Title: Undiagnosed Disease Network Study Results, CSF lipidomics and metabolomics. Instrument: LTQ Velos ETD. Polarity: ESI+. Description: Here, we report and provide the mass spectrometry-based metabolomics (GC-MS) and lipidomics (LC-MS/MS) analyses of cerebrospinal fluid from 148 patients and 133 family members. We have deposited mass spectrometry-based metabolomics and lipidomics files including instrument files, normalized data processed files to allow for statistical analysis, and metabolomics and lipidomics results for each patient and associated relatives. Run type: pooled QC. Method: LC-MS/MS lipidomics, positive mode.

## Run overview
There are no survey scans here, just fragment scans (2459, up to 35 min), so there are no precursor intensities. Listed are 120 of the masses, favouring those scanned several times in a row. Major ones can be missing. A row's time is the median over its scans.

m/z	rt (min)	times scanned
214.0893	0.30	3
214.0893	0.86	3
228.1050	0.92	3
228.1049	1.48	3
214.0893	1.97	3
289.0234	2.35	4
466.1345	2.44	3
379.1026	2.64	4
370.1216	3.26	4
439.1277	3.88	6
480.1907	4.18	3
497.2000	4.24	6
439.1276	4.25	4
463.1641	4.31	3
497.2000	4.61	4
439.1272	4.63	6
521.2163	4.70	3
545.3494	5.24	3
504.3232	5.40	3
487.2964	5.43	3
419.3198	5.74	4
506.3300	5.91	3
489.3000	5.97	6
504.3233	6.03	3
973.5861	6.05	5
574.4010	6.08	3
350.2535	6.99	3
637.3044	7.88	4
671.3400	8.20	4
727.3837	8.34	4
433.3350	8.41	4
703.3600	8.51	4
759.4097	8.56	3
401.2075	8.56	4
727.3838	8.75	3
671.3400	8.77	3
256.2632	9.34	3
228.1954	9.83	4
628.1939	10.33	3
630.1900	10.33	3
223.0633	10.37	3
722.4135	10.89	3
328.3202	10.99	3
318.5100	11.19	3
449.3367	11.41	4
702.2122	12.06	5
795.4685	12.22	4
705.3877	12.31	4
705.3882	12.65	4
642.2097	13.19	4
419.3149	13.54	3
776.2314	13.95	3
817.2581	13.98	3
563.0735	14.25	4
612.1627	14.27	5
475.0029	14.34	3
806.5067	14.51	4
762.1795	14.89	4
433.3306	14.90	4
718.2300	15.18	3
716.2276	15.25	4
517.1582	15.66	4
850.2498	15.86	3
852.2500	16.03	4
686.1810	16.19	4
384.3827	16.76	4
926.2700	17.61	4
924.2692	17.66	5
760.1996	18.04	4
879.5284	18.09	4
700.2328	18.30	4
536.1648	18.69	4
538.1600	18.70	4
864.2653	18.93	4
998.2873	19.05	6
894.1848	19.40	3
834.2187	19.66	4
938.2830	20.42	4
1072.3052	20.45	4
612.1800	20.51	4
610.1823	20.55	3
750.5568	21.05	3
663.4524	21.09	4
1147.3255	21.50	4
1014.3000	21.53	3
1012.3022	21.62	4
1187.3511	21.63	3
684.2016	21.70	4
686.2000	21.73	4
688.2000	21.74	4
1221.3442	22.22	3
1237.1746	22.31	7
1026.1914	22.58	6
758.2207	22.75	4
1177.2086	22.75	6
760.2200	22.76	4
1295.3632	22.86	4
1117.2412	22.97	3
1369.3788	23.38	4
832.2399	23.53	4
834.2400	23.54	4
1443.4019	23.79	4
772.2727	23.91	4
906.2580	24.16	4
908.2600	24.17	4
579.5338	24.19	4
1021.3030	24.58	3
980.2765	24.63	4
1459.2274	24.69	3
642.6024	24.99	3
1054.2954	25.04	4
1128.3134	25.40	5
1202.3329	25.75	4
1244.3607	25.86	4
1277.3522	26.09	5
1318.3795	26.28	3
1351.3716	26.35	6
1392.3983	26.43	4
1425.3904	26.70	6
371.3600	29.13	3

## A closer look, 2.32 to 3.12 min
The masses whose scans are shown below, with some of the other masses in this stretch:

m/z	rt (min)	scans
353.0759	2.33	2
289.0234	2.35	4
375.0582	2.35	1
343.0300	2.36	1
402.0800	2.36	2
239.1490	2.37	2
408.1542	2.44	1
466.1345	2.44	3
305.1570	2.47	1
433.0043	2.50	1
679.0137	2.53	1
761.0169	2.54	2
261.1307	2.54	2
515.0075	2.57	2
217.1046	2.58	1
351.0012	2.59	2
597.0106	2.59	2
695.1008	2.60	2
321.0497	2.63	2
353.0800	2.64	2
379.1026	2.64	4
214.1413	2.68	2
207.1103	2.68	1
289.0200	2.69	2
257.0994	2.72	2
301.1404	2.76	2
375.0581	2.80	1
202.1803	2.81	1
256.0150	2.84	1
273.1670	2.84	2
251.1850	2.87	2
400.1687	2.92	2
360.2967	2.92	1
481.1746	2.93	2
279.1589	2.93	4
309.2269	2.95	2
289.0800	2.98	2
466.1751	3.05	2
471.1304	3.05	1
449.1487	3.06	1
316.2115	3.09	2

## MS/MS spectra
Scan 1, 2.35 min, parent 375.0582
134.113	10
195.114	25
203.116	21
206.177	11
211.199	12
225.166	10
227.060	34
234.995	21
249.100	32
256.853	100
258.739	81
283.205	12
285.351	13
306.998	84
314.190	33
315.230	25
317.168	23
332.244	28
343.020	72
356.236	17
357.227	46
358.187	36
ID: Tentative composition C9H22NaO10P2+. This ion alone may not settle the call.

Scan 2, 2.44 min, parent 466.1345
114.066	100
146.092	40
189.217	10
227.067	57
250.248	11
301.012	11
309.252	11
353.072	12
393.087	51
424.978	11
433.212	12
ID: Low-mass fragments fit 146.092 C5H12N3O2+, 114.066 C4H8N3O+.

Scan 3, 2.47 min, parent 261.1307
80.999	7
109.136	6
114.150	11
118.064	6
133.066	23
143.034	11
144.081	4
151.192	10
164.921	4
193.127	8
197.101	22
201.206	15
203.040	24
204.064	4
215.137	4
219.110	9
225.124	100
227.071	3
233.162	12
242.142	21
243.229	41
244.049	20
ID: Composition C10H22NaO6+; not identified further. This ion alone may not settle the call.

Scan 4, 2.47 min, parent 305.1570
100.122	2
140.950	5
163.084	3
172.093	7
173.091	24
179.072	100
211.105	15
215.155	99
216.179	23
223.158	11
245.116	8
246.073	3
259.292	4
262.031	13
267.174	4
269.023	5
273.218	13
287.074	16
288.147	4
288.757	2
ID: Composition C12H26NaO7+; not identified further. This ion alone may not settle the call.

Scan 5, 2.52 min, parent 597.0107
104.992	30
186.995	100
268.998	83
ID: Reads as salt cluster ion (C14H21O14Na8+). Estimated probability 0.94.

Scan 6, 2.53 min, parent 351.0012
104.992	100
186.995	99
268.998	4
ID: Reads as salt cluster ion (C8H12O8Na5+). Estimated probability 0.97.

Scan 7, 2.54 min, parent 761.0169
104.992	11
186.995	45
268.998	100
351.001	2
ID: Reads as salt cluster ion (C18H27O18Na10+). Estimated probability 0.85.

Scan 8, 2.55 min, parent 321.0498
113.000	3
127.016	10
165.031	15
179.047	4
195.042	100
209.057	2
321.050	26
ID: Candidate ion formulas, none certain: C8H19O9P2+, score 0.62. If right, neutral C8H18O9P2, [M+H]+. Assuming C8H19O9P2+: fragment formulas: 195.042 C6H12O5P+, 165.031 C5H10O4P+, 127.016 C2H8O4P+.

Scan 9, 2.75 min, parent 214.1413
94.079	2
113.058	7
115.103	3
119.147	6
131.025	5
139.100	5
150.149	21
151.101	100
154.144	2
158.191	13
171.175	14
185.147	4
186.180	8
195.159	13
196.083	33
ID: Unknown.

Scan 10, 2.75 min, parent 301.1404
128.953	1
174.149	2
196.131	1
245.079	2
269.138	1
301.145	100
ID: Losses from the precursor: C4H8 to 245.079. Low-mass fragments fit 174.149 C9H20NO2+.

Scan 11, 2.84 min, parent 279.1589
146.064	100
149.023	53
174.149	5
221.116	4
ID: Composition C16H23O4+; not identified further. A better scan would help confirm this.

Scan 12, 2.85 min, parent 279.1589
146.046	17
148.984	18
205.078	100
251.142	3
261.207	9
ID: Composition C16H23O4+; not identified further. A better scan would help confirm this. Some main peaks are unassigned, so the spectrum may be mixed.

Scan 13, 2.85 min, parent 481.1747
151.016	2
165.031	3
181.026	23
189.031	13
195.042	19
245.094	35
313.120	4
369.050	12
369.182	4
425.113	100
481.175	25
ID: Losses from the precursor: C4H8 to 425.113. Candidate ion formulas, none certain: C20H35O9P2+, score 0.33; C25H31NaO6P+, score 0.14.

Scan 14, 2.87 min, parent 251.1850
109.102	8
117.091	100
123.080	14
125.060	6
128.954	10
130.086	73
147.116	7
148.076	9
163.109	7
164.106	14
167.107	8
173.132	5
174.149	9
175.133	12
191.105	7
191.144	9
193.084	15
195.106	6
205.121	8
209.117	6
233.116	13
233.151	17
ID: Low-mass fragments fit 174.149 C9H20NO2+, 117.091 C6H13O2+, 109.102 C8H13+.

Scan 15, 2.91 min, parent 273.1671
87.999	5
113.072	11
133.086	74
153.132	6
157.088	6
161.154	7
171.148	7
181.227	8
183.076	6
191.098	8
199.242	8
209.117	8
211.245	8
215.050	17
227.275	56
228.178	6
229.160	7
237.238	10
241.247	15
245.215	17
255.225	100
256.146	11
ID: Low-mass fragments fit 133.086 C6H13O3+.

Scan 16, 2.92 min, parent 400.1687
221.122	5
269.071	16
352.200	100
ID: Tentative composition C21H26N3O3S+.

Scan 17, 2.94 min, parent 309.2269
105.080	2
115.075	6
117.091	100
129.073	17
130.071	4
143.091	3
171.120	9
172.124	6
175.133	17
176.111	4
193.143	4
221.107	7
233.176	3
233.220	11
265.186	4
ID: Likely formula C15H32O6 ([M+H]+, ion C15H33O6+). Estimated probability 0.90.
Annotated peaks: 175.133 C9H19O3+ (loss of C6H14O3); 117.091 C6H13O2+ (loss of C9H20O4); 115.075 C6H11O2+
Chance of each structure for C15H32O6 [M+H]+: 8% PPG (5), CC(O)COC(C)COC(C)COC(C)COC(C)CO; 7% OCCCOCCCOCCCOCCCOCCCO; 85% something else

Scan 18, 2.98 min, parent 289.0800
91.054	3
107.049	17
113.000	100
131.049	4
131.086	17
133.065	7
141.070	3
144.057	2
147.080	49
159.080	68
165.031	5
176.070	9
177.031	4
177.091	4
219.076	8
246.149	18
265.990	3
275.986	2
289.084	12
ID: Low-mass fragments fit 131.086 C10H11+, 107.049 C7H7O+.

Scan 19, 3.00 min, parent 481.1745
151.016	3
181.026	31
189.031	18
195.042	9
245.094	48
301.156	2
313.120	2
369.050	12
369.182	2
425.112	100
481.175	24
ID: Losses from the precursor: C4H8 to 425.112. Candidate ion formulas, none certain: C20H35O9P2+, score 0.44; C25H31NaO6P+, score 0.20.

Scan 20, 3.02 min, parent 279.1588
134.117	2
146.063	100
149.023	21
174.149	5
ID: Composition C16H23O4+; not identified further. A better scan would help confirm this. Some main peaks are unassigned, so the spectrum may be mixed.

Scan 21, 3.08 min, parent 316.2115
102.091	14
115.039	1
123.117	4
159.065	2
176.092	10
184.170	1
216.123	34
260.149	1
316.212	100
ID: Tentatively COC(=O)CCC(=O)OCCN1C(C)(C)CC(O)CC1(C)C (C16H29NO5, [M+H]+). Estimated probability 0.64.
Annotated peaks: 316.212 precursor; 216.123 C10H18NO4+ (loss of C6H12O); 176.092 C7H14NO4+ (loss of C9H16O); 159.065 C7H11O4+ (loss of C9H19NO); 123.117 C9H15+ (loss of C7H15NO5); 102.091 C5H12NO+
Chance of each structure for C16H29NO5 [M+H]+: 64% COC(=O)CCC(=O)OCCN1C(C)(C)CC(O)CC1(C)C; 6% C=C(CC(=O)OC)OOCCN1C(C)(C)CC(O)CC1(C)C; 3% COC(=O)CCC(=O)OCCN1C(C)(C)CCC(O)C1(C)C; 27% something else

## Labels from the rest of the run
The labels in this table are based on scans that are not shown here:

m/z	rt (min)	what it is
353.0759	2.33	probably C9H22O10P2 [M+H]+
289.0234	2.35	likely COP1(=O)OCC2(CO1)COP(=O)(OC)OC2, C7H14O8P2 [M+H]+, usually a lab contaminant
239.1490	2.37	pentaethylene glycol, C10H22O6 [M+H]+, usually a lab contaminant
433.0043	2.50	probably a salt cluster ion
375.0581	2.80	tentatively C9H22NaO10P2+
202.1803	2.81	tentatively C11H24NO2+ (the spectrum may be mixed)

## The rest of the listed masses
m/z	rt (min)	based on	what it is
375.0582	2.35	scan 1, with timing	probably [M+Na]+ of the molecule that gives 353.0759 (C9H22O10P2)
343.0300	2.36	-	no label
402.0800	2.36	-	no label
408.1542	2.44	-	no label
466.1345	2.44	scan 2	no label
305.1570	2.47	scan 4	probably C12H26NaO7+
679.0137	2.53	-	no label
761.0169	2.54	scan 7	probably a salt cluster ion
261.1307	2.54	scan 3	probably C10H22NaO6+
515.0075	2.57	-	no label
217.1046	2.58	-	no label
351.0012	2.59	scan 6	probably a salt cluster ion
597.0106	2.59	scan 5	probably a salt cluster ion
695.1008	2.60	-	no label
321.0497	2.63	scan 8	no label
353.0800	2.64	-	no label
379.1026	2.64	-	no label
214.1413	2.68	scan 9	no label
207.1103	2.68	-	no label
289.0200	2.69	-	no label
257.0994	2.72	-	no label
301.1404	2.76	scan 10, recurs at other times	no label (perhaps background, or a peak's tail)
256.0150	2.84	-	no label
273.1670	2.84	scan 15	no label
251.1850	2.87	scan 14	no label
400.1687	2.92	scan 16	tentatively C21H26N3O3S+
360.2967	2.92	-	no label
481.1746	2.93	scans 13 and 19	no label
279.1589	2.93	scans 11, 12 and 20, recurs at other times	probably C16H23O4+ (perhaps background, or a peak's tail)
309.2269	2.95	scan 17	probably C15H32O6 [M+H]+
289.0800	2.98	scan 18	no label
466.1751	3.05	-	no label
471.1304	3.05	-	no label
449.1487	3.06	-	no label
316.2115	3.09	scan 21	tentatively COC(=O)CCC(=O)OCCN1C(C)(C)CC(O)CC1(C)C, C16H29NO5 [M+H]+, usually a lab contaminant

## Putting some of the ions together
- At 2.33 min, 2 masses probably come from one molecule, C9H22O10P2: 353.0759 [M+H]+ and 375.0582 [M+Na]+.